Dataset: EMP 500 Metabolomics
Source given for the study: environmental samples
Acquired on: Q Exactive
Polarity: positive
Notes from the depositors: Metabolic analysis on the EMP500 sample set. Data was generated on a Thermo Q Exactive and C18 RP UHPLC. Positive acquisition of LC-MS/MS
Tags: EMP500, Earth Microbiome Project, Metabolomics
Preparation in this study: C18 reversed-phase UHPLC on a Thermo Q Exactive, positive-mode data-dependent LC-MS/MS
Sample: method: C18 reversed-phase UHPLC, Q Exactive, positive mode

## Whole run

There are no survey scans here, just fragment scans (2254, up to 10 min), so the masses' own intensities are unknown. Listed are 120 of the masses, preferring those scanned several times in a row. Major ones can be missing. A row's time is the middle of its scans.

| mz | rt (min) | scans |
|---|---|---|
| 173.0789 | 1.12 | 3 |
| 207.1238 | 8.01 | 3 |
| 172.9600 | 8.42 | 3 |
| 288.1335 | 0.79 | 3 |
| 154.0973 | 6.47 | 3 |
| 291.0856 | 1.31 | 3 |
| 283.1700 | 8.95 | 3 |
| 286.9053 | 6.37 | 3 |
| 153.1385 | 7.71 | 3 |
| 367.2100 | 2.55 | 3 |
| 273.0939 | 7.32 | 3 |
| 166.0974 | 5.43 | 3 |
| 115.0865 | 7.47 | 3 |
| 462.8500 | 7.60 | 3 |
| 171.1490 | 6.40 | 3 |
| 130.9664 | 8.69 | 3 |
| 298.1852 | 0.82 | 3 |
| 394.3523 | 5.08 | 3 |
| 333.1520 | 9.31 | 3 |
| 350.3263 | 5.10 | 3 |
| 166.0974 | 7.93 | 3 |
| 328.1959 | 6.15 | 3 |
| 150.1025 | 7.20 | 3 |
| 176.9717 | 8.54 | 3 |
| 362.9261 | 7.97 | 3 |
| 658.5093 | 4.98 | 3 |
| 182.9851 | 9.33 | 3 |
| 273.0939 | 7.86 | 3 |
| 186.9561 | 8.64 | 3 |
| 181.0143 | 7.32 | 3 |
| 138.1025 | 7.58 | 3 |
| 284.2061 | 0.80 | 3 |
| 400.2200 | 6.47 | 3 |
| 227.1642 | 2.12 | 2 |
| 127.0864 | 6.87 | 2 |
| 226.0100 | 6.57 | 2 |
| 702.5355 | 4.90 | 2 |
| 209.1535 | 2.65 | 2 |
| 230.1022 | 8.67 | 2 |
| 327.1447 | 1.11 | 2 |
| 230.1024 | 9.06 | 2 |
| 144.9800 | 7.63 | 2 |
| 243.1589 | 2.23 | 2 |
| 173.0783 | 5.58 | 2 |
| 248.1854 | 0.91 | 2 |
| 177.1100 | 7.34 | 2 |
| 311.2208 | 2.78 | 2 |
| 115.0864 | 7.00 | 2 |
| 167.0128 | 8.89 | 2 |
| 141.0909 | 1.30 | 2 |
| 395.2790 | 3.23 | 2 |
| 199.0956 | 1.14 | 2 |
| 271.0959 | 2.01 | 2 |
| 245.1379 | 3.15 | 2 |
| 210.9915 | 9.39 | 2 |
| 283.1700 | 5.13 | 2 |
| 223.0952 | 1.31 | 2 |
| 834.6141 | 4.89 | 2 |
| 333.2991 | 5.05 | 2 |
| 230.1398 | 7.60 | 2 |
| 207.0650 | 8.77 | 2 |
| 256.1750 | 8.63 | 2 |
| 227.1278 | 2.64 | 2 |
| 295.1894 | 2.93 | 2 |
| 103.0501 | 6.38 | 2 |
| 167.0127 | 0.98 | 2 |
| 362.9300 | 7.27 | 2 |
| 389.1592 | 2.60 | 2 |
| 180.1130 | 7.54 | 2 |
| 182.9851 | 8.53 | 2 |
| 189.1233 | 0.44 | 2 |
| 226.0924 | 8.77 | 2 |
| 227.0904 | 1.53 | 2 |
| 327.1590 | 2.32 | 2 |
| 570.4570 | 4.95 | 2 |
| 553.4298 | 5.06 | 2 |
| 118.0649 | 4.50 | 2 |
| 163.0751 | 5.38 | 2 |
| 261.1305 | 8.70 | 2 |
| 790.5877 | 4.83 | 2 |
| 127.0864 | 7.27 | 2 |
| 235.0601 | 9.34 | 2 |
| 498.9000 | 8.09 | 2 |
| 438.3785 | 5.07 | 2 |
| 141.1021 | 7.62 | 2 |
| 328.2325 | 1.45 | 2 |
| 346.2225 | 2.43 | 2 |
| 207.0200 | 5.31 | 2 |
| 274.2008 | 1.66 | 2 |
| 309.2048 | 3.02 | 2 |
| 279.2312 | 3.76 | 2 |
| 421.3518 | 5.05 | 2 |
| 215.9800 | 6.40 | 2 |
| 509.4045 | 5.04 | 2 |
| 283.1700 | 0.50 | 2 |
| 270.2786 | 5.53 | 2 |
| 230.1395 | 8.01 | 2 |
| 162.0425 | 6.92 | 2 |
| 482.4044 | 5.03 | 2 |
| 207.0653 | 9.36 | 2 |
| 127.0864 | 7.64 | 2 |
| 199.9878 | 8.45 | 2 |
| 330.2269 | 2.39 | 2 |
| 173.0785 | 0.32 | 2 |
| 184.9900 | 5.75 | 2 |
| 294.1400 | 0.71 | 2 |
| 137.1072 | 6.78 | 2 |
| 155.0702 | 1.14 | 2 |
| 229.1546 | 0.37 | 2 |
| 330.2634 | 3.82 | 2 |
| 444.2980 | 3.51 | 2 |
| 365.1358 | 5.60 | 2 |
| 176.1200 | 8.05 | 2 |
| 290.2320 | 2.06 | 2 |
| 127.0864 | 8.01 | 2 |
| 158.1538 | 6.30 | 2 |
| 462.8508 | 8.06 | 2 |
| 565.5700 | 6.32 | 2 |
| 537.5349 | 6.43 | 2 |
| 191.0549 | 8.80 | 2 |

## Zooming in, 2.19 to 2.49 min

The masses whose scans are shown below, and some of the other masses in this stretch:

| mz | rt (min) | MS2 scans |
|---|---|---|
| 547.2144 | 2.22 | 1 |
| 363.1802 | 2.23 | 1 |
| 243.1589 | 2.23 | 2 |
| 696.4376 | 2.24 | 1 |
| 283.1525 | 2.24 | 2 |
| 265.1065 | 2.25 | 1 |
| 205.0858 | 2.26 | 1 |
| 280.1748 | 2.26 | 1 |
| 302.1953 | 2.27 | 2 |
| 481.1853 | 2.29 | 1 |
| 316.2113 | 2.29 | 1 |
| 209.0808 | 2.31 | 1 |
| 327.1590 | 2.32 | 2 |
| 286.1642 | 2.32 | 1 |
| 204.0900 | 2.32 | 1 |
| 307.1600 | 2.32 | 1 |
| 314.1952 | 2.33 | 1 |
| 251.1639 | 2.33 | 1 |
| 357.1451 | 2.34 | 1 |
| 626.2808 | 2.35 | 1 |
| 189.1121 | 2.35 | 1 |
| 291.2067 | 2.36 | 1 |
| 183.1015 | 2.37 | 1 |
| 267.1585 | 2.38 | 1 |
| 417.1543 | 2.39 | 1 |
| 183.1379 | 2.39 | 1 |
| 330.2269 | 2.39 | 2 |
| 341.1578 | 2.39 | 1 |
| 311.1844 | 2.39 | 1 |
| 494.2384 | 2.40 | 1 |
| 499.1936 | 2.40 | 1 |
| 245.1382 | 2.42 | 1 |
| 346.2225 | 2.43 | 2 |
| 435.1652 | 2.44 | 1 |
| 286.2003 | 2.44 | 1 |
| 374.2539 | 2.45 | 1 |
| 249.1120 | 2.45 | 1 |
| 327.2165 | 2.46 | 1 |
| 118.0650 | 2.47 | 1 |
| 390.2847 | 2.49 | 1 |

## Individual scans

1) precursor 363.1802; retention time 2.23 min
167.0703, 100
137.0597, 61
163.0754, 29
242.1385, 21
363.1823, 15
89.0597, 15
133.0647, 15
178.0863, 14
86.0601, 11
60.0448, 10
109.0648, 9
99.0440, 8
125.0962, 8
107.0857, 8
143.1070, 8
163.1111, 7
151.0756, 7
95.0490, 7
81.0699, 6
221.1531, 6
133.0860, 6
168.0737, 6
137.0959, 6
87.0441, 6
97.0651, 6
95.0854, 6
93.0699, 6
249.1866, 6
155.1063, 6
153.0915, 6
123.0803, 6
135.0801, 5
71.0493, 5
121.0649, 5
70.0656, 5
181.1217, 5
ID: C20H27O6+; most likely C20H26O6 as [M+H]+. No structure assigned. Confidence 0.92.
Peaks: 71.0493 C4H7O+; 81.0699 C6H9+; 87.0441 C4H7O2+; 89.0597 C4H9O2+; 93.0699 C7H9+; 95.0490 C6H7O+; 95.0854 C7H11+; 97.0651 C6H9O+; 99.0440 C5H7O2+; 107.0857 C8H11+; 109.0648 C7H9O+; 121.0649 C8H9O+; 123.0803 C8H11O+; 125.0962 C8H13O+; 133.0647 C9H9O+; 133.0860 C6H13O3+; 135.0801 C9H11O+; 137.0597 C8H9O2+; 137.0959 C9H13O+; 143.1070 C8H15O2+; 151.0756 C9H11O2+; 153.0915 C9H13O2+; 155.1063 C9H15O2+; 163.0754 C10H11O2+; 163.1111 C11H15O+; 167.0703 C9H11O3+ (C11H16O3 lost); 181.1217 C11H17O2+ (C9H10O4 lost); 221.1531 C14H21O2+ (C6H6O4 lost); 363.1823 precursor
Candidates for C20H26O6 [M+H]+, with the chance of each: Secoisolariciresinol, COc1cc(CC(CO)C(CO)Cc2ccc(O)c(OC)c2)ccc1O: 14%; COc1cc(C(O)C(C)C(C)C(O)c2ccc(O)c(OC)c2)ccc1O: 6%; Ligraminol E, COc1cc(CC(CO)Oc2ccc(CCCO)cc2OC)ccc1O: 3%; something else: 77%

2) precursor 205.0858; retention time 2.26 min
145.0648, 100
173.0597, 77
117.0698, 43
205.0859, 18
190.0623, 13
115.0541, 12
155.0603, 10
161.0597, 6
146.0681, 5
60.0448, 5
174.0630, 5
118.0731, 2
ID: The ion is C12H13O3+. Confidence 1.00.
Peaks: 115.0541 C9H7+ (C3H6O3 lost); 117.0698 C9H9+ (C3H4O3 lost); 145.0648 C10H9O+ (C2H4O2 lost); 161.0597 C10H9O2+ (C2H4O lost); 173.0597 C11H9O2+ (CH4O lost); 190.0623 C11H10O3+•; 205.0859 precursor

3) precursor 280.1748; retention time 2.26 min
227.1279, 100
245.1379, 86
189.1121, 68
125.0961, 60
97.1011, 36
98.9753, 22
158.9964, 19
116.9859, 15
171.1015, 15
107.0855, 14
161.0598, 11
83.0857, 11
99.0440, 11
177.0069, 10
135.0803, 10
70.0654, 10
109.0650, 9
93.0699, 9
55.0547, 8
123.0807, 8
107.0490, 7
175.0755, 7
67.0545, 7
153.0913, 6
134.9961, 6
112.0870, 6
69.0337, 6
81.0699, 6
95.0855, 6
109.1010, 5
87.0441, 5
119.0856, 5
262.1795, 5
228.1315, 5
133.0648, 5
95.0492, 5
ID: C12H26NO6+; most likely C12H22O6 as [M+NH4]+. No structure assigned. Confidence 0.95.
Peaks: 55.0547 C4H7+; 67.0545 C5H7+; 69.0337 C4H5O+; 81.0699 C6H9+; 83.0857 C6H11+ (C6H15NO6 lost); 87.0441 C4H7O2+ (C8H19NO4 lost); 93.0699 C7H9+; 95.0492 C6H7O+; 95.0855 C7H11+; 97.1011 C7H13+ (C5H13NO6 lost); 99.0440 C5H7O2+; 107.0490 C7H7O+; 107.0855 C8H11+; 109.0650 C7H9O+; 109.1010 C8H13+; 119.0856 C9H11+; 123.0807 C8H11O+; 125.0961 C8H13O+; 133.0648 C9H9O+; 135.0803 C9H11O+; 153.0913 C9H13O2+; 171.1015 C9H15O3+; 189.1121 C9H17O4+ (C3H9NO2 lost); 227.1279 C12H19O4+ (2 H2O + NH3 lost); 245.1379 C12H21O5+ (H2O + NH3 lost)

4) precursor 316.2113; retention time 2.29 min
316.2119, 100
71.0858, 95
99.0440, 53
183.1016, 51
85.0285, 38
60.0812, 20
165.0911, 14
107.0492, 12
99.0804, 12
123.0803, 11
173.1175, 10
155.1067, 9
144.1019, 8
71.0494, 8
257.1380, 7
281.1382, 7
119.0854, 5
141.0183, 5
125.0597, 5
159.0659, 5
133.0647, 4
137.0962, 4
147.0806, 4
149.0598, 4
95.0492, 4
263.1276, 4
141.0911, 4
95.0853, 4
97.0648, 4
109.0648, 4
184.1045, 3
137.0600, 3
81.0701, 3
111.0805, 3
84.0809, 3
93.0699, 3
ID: CAR 9:1;O, C16H29NO5, [M+H]+; acylcarnitine by its class-specific fragments.
Peaks: 60.0812 C3H10N+; 71.0494 C4H7O+; 71.0858 C5H11+; 85.0285 C4H5O2+; 95.0492 C6H7O+; 99.0440 C5H7O2+; 99.0804 C6H11O+; 107.0492 C7H7O+; 119.0854 C9H11+; 123.0803 C8H11O+ (C8H19NO4 lost); 125.0597 C7H9O2+ (C9H21NO3 lost); 133.0647 C9H9O+; 137.0962 C9H13O+ (C7H17NO4 lost); 141.0183 C6H5O4+; 141.0911 C8H13O2+ (C8H17NO3 lost); 144.1019 C7H14NO2+ (C9H16O3 lost); 147.0806 C10H11O+; 149.0598 C9H9O2+; 155.1067 C9H15O2+ (C7H15NO3 lost); 159.0659 C7H11O4+ (C9H19NO lost); 165.0911 C10H13O2+; 173.1175 C9H17O3+ (C7H13NO2 lost); 183.1016 C10H15O3+ (C6H15NO2 lost); 257.1380 C13H21O5+ (C3H9N lost); 316.2119 precursor

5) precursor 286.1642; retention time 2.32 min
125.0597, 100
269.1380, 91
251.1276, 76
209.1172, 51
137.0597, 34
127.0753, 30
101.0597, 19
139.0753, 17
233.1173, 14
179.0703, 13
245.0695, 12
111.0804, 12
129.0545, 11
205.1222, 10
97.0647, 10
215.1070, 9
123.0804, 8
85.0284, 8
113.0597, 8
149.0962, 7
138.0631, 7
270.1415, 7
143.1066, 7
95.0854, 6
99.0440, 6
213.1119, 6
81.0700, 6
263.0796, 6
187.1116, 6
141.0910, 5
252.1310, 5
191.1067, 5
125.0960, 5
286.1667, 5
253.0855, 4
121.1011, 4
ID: C14H24NO5+; most likely C14H20O5 as [M+NH4]+. No structure assigned. Confidence 0.97.
Peaks: 81.0700 C6H9+; 85.0284 C4H5O2+; 95.0854 C7H11+ (C7H13NO5 lost); 97.0647 C6H9O+ (C8H15NO4 lost); 99.0440 C5H7O2+ (C9H17NO3 lost); 101.0597 C5H9O2+ (C9H15NO3 lost); 111.0804 C7H11O+ (C7H13NO4 lost); 113.0597 C6H9O2+ (C8H15NO3 lost); 121.1011 C9H13+ (C5H11NO5 lost); 123.0804 C8H11O+ (C6H13NO4 lost); 125.0597 C7H9O2+ (C7H15NO3 lost); 125.0960 C8H13O+ (C6H11NO4 lost); 127.0753 C7H11O2+ (C7H13NO3 lost); 129.0545 C6H9O3+ (C8H15NO2 lost); 137.0597 C8H9O2+ (C6H15NO3 lost); 139.0753 C8H11O2+ (C6H13NO3 lost); 141.0910 C8H13O2+ (C6H11NO3 lost); 143.1066 C8H15O2+ (C6H9NO3 lost); 149.0962 C10H13O+ (C4H11NO4 lost); 187.1116 C13H15O+; 191.1067 C12H15O2+; 205.1222 C13H17O2+; 209.1172 C12H17O3+ (C2H7NO2 lost); 213.1119 C11H17O4+ (C3H7NO lost); 215.1070 C14H15O2+; 233.1173 C14H17O3+ (2 H2O + NH3 lost); 251.1276 C14H19O4+ (H2O + NH3 lost); 269.1380 C14H21O5+ (NH3 lost); 286.1667 precursor
Candidates for C14H20O5 [M+NH4]+, with the chance of each: CC1(C2CCC(C3(C)CCC(=O)O3)O2)CCC(=O)O1: 47%; something else: 53%

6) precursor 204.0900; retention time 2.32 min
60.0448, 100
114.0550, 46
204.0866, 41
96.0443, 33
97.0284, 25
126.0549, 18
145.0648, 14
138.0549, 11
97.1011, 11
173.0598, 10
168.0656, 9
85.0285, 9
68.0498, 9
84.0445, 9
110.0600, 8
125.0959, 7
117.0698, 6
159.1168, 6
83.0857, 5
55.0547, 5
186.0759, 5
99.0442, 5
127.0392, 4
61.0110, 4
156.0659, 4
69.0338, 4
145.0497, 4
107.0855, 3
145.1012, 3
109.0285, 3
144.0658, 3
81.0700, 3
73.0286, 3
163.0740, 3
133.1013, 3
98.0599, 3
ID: Fragments with one fitting formula: 138.0549 C7H8NO2+, 125.0959 C8H13O+, 110.0600 C6H8NO+, 97.1011 C7H13+, 96.0443 C5H6NO+, 84.0445 C4H6NO+, 83.0857 C6H11+, 68.0498 C4H6N+, 60.0448 C2H6NO+, 55.0547 C4H7+.

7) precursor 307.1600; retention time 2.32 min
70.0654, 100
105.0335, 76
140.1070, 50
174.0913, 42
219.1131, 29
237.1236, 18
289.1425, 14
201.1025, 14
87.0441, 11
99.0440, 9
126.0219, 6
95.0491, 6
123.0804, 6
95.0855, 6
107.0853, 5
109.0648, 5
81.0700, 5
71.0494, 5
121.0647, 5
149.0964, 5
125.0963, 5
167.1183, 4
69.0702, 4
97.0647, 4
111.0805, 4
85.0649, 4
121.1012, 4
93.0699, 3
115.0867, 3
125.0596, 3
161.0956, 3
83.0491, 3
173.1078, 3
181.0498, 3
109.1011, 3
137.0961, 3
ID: Fragments with one fitting formula: 140.1070 C8H14NO+, 107.0853 C8H11+, 99.0440 C5H7O2+, 95.0855 C7H11+, 95.0491 C6H7O+, 87.0441 C4H7O2+, 70.0654 C4H8N+.

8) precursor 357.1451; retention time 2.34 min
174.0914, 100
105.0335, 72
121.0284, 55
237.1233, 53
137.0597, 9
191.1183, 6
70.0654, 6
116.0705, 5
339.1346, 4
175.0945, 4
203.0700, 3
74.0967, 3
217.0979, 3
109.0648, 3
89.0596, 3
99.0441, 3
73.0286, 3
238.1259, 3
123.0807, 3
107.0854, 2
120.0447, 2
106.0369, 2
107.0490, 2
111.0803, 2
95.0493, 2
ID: C19H21N2O5+; most likely C19H20N2O5 as [M+H]+. No structure assigned. Confidence 0.97.
Peaks: 70.0654 C4H8N+; 105.0335 C7H5O+; 116.0705 C5H10NO2+; 121.0284 C7H5O2+; 137.0597 C8H9O2+; 174.0914 C11H12NO+ (C8H9NO4 lost); 191.1183 C11H15N2O+ (C8H6O4 lost); 237.1233 C12H17N2O3+ (C7H4O2 lost)
Candidates for C19H20N2O5 [M+H]+, with the chance of each: O=C(NCCCC(NC(=O)c1ccc(O)cc1)C(=O)O)c1ccccc1 (in silico): 7%; O=C(NCCCC(NC(=O)c1ccccc1)C(=O)O)c1ccc(O)cc1 (in silico): 5%; O=C(NCCCC(NC(=O)c1ccccc1O)C(=O)O)c1ccccc1 (in silico): 4%; something else: 84%

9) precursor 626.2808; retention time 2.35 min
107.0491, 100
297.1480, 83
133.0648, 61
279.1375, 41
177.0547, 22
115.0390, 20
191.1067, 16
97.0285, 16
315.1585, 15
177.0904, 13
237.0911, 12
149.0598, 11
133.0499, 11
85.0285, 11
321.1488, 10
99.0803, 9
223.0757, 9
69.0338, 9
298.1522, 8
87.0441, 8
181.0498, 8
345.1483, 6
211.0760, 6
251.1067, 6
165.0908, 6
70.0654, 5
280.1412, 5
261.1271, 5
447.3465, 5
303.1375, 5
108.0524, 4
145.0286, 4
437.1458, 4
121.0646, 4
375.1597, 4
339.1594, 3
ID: C30H44NO13+; most likely C30H40O13 as [M+NH4]+. No structure assigned. Confidence 0.95.
Peaks: 69.0338 C4H5O+; 85.0285 C4H5O2+; 87.0441 C4H7O2+; 97.0285 C5H5O2+; 99.0803 C6H11O+; 107.0491 C7H7O+; 115.0390 C5H7O3+; 133.0499 C5H9O4+; 133.0648 C9H9O+; 145.0286 C9H5O2+; 149.0598 C9H9O2+; 165.0908 C10H13O2+; 177.0547 C10H9O3+; 177.0904 C11H13O2+; 181.0498 C9H9O4+; 191.1067 C12H15O2+; 211.0760 C14H11O2+; 223.0757 C15H11O2+; 237.0911 C16H13O2+; 251.1067 C17H15O2+; 261.1271 C19H17O+; 279.1375 C19H19O2+; 297.1480 C19H21O3+; 303.1375 C21H19O2+; 315.1585 C19H23O4+; 321.1488 C21H21O3+; 437.1458 C21H25O10+ (C9H19NO3 lost)
Candidates for C30H40O13 [M+NH4]+, with the chance of each: O=C(CCc1ccc(O)cc1)CC(CCc1ccc(O)cc1)OC1OC(CO)C(O)C(O)C1OC1OCC(O)(CO)C1O: 5%; O=C(CCc1ccc(O)cc1)CC(CCc1ccc(O)cc1)OC1OC(COC2OC(CO)C(O)C2O)C(O)C(O)C1O: 4%; O=C(CCc1ccc(O)cc1)CC(CCc1ccc(O)cc1)OC1OC(COC2OCC(O)(CO)C2O)C(O)C(O)C1O: 4%; O=C(CCc1ccc(O)cc1)CC(CCc1ccc(O)cc1)OC1OCC(O)C(OC2OC(CO)C(O)C(O)C2O)C1O: 3%; something else: 84%

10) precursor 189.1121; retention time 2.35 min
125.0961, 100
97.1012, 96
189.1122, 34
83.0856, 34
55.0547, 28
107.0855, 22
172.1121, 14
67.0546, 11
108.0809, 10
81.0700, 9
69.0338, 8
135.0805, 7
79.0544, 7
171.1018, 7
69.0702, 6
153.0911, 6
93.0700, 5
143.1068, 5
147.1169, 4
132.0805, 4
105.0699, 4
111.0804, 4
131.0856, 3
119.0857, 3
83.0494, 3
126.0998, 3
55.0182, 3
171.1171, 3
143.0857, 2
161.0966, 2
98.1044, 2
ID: Putatively Azelaic acid (C9H16O4, [M+H]+): O=C(O)CCCCCCCC(=O)O.
Peaks: 55.0182 C3H3O+ (C6H14O3 lost); 55.0547 C4H7+ (C5H10O4 lost); 67.0546 C5H7+ (C4H10O4 lost); 69.0338 C4H5O+ (C5H12O3 lost); 69.0702 C5H9+ (C4H8O4 lost); 79.0544 C6H7+; 81.0700 C6H9+ (C3H8O4 lost); 83.0494 C5H7O+ (C4H10O3 lost); 83.0856 C6H11+ (C3H6O4 lost); 93.0700 C7H9+; 97.1012 C7H13+ (C2H4O4 lost); 107.0855 C8H11+; 111.0804 C7H11O+ (C2H6O3 lost); 125.0961 C8H13O+ (CH2O2 + H2O lost); 135.0805 C9H11O+ (3 H2O lost); 143.1068 C8H15O2+ (CH2O2 lost); 153.0911 C9H13O2+ (2 H2O lost); 171.1018 C9H15O3+ (H2O lost); 189.1122 precursor

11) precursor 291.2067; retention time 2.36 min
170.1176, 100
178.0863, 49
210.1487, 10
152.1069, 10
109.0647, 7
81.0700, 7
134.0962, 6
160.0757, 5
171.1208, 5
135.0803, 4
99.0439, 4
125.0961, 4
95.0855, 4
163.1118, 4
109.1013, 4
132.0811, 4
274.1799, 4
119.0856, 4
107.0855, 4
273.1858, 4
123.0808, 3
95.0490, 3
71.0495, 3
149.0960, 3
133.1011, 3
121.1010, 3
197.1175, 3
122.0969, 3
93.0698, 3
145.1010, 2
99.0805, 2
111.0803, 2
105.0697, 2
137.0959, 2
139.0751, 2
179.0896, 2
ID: Best ion formula, uncertain: C17H27N2O2+. A better scan would help confirm this. Confidence 0.79.
Peaks: 81.0700 C6H9+; 99.0439 C5H7O2+ (C12H20N2 lost); 109.0647 C7H9O+ (C10H18N2O lost); 134.0962 C9H12N+ (C8H15NO2 lost); 135.0803 C9H11O+ (C8H16N2O lost); 152.1069 C9H14NO+ (C8H13NO lost); 160.0757 C10H10NO+ (C7H17NO lost); 170.1176 C9H16NO2+ (C8H11N lost); 178.0863 C10H12NO2+ (C7H15N lost); 210.1487 C12H20NO2+ (C5H7N lost)

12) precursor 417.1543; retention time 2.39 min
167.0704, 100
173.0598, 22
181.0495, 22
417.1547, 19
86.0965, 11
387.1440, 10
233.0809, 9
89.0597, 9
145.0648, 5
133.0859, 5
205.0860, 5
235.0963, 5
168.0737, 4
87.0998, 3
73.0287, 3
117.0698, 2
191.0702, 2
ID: Mass differences fit CH2O to 387.1440. Fragments with one fitting formula: 89.0597 C4H9O2+, 86.0965 C5H12N+.

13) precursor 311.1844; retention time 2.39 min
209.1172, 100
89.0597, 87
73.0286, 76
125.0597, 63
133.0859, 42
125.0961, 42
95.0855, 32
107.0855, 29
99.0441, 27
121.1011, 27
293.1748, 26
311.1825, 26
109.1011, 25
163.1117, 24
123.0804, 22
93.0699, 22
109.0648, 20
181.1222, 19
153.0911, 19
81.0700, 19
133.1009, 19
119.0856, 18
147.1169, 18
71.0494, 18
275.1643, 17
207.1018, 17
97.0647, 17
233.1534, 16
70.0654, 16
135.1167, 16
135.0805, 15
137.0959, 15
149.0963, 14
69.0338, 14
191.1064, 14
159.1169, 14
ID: Level 4: C17H27O5+.
Peaks: 69.0338 C4H5O+; 71.0494 C4H7O+; 73.0286 C3H5O2+; 81.0700 C6H9+; 93.0699 C7H9+; 95.0855 C7H11+; 97.0647 C6H9O+; 99.0441 C5H7O2+; 107.0855 C8H11+; 109.0648 C7H9O+; 109.1011 C8H13+; 119.0856 C9H11+ (C8H16O5 lost); 121.1011 C9H13+ (C8H14O5 lost); 123.0804 C8H11O+ (C9H16O4 lost); 125.0597 C7H9O2+ (C10H18O3 lost); 125.0961 C8H13O+ (C9H14O4 lost); 133.1009 C10H13+ (C7H14O5 lost); 135.0805 C9H11O+ (C8H16O4 lost); 135.1167 C10H15+ (C7H12O5 lost); 137.0959 C9H13O+ (C8H14O4 lost); 147.1169 C11H15+ (C6H12O5 lost); 149.0963 C10H13O+ (C7H14O4 lost); 153.0911 C9H13O2+ (C8H14O3 lost); 159.1169 C12H15+ (C5H12O5 lost); 163.1117 C11H15O+ (C6H12O4 lost); 181.1222 C11H17O2+ (C6H10O3 lost); 191.1064 C12H15O2+ (C5H12O3 lost); 207.1018 C12H15O3+ (C5H12O2 lost); 209.1172 C12H17O3+ (C5H10O2 lost); 233.1534 C15H21O2+ (C2H6O3 lost); 275.1643 C17H23O3+ (2 H2O lost); 293.1748 C17H25O4+ (H2O lost); 311.1825 precursor

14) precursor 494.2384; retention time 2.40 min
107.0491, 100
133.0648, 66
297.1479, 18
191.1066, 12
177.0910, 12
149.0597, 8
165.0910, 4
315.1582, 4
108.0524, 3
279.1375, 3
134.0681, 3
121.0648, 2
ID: 1,7-bis(4-hydroxyphenyl)-5-[(2R,3R,4S,5S,6R)-3,4,5-trihydroxy-6-(hydroxymethyl)oxan-2-yl]oxyheptan-3-one, C25H32O9, [M+NH4]+, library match (level 2). SMILES O=C(CCc1ccc(O)cc1)CC(CCc1ccc(O)cc1)OC1OC(CO)C(O)C(O)C1O Stereochemistry is not determined.
Peaks: 107.0491 C7H7O+; 121.0648 C8H9O+; 133.0648 C9H9O+; 149.0597 C9H9O2+; 165.0910 C10H13O2+; 177.0910 C11H13O2+; 191.1066 C12H15O2+; 297.1479 C19H21O3+ (C6H15NO6 lost); 315.1582 C19H23O4+ (C6H13NO5 lost)

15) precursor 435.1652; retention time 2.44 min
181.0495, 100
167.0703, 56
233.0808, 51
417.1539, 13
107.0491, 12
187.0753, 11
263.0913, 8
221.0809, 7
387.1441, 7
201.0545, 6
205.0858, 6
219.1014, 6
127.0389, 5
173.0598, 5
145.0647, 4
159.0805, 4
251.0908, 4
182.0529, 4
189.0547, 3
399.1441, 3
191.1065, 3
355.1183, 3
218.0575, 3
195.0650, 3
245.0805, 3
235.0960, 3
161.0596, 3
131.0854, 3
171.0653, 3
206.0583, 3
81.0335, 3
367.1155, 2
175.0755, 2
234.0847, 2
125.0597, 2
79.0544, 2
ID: C22H27O9+; most likely C22H26O9 as [M+H]+. No structure assigned. Confidence 0.98.
Peaks: 107.0491 C7H7O+; 127.0389 C6H7O3+; 145.0647 C10H9O+; 159.0805 C11H11O+; 167.0703 C9H11O3+; 173.0598 C11H9O2+; 181.0495 C9H9O4+; 187.0753 C12H11O2+; 201.0545 C12H9O3+; 205.0858 C12H13O3+; 219.1014 C13H15O3+; 221.0809 C12H13O4+; 233.0808 C13H13O4+; 263.0913 C14H15O5+ (C8H12O4 lost); 387.1441 C21H23O7+ (CH4O2 lost); 417.1539 C22H25O8+ (H2O lost)
Candidates for C22H26O9 [M+H]+, with the chance of each: Ciwujiatone, COc1cc(C(=O)C2COC(c3cc(OC)c(O)c(OC)c3)C2CO)cc(OC)c1O: 45%; COc1cc(C2OCC3C2COC3(O)c2cc(OC)c(O)c(OC)c2)cc(OC)c1O (in silico): 3%; something else: 52%

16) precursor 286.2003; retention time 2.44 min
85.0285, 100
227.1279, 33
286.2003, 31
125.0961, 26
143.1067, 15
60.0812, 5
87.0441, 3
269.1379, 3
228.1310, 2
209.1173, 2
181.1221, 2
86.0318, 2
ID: The ion is C15H28NO4+. Confidence 1.00.
Peaks: 60.0812 C3H10N+; 85.0285 C4H5O2+; 125.0961 C8H13O+ (C7H15NO3 lost); 143.1067 C8H15O2+ (C7H13NO2 lost); 227.1279 C12H19O4+ (C3H9N lost); 286.2003 precursor

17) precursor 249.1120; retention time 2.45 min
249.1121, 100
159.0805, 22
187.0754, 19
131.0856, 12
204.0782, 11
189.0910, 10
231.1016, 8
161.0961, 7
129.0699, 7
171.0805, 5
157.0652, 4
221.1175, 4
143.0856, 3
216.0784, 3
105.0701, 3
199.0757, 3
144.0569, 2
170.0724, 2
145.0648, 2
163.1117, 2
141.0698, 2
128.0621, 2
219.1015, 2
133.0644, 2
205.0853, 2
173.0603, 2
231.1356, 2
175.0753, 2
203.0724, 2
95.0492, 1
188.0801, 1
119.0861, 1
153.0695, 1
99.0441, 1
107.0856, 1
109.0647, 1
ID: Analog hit: 1-[3-hydroxy-2-(2-hydroxypropan-2-yl)-2,3-dihydro-1-benzofuran-5-yl]ethanone | CC(=O)c1ccc2c(c1)C(O)C(C(C)(C)O)O2 | [M+H-H2O]+ | delta +30.0106 | +CH2O. That gives C14H17O4+. The formula is firmer than the structure.
Peaks: 105.0701 C8H9+ (C6H8O4 lost); 119.0861 C9H11+ (C5H6O4 lost); 129.0699 C10H9+ (C4H8O4 lost); 131.0856 C10H11+ (C4H6O4 lost); 141.0698 C11H9+ (C3H8O4 lost); 144.0569 C10H8O+•; 145.0648 C10H9O+ (C4H8O3 lost); 157.0652 C11H9O+ (C3H8O3 lost); 159.0805 C11H11O+ (C3H6O3 lost); 161.0961 C11H13O+ (C3H4O3 lost); 163.1117 C11H15O+ (C3H2O3 lost); 171.0805 C12H11O+ (C2H6O3 lost); 175.0753 C11H11O2+ (C3H6O2 lost); 187.0754 C12H11O2+ (C2H6O2 lost); 189.0910 C12H13O2+ (C2H4O2 lost); 199.0757 C13H11O2+; 204.0782 C12H12O3+•; 205.0853 C12H13O3+ (C2H4O lost); 216.0784 C13H12O3+•; 219.1015 C13H15O3+ (CH2O lost); 231.1016 C14H15O3+ (H2O lost); 249.1121 precursor

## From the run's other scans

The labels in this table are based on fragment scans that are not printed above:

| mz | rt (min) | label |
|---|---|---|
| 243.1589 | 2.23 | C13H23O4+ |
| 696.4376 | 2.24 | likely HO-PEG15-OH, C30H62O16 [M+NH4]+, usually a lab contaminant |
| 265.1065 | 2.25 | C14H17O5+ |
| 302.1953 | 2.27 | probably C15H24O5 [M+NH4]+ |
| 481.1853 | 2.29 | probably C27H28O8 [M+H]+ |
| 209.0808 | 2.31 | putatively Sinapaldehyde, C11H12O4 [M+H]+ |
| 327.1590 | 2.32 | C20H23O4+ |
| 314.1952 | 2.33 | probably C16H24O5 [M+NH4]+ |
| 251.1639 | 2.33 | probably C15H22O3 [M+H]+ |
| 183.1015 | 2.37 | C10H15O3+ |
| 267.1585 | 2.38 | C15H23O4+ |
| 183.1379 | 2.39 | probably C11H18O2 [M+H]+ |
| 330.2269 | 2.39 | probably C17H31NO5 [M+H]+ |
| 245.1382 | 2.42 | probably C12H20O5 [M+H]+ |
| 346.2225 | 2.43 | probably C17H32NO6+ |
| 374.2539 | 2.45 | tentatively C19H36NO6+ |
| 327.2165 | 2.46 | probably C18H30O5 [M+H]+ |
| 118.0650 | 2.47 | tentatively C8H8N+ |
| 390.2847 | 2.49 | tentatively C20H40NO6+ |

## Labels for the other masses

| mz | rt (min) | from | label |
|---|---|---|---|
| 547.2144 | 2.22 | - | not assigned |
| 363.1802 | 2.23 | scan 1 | probably C20H26O6 [M+H]+ |
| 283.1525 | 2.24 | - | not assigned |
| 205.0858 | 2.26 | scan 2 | C12H13O3+ |
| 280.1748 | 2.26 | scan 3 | probably C12H22O6 [M+NH4]+ |
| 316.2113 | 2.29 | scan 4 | CAR 9:1;O, C16H29NO5 [M+H]+ |
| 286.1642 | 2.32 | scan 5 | probably C14H20O5 [M+NH4]+ |
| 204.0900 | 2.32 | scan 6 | not assigned |
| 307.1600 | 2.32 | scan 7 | not assigned |
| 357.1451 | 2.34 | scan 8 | probably C19H20N2O5 [M+H]+ |
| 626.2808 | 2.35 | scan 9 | probably C30H40O13 [M+NH4]+ |
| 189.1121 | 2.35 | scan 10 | putatively Azelaic acid, C9H16O4 [M+H]+ |
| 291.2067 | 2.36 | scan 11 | tentatively C17H27N2O2+ |
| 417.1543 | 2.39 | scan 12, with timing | probably [M+H-H2O]+ of the molecule that gives 435.1652 (C22H26O9) |
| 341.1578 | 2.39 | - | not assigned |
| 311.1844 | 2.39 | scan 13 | C17H27O5+ |
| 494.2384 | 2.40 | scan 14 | putatively 1,7-bis(4-hydroxyphenyl)-5-[(2R,3R,4S,5S,6R)-3,4,5-trihydroxy-6-(hydroxymethyl)oxan-2-yl]oxyheptan-3-one or an isomer, C25H32O9 [M+NH4]+ |
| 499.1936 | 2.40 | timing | probably [M+Na]+ of the molecule that gives 494.2384 (C25H32O9) |
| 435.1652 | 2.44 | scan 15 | probably C22H26O9 [M+H]+ |
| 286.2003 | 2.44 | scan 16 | C15H28NO4+ |
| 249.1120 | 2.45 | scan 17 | C14H17O4+ |

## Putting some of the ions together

- At 2.40 min, 2 masses probably come from one molecule, putatively 1,7-bis(4-hydroxyphenyl)-5-[(2R,3R,4S,5S,6R)-3,4,5-trihydroxy-6-(hydroxymethyl)oxan-2-yl]oxyheptan-3-one or an isomer (C25H32O9): 494.2384 [M+NH4]+ and 499.1936 [M+Na]+.
- At 2.44 min, 2 masses probably come from one molecule, C22H26O9: 435.1652 [M+H]+ and 417.1543 [M+H-H2O]+.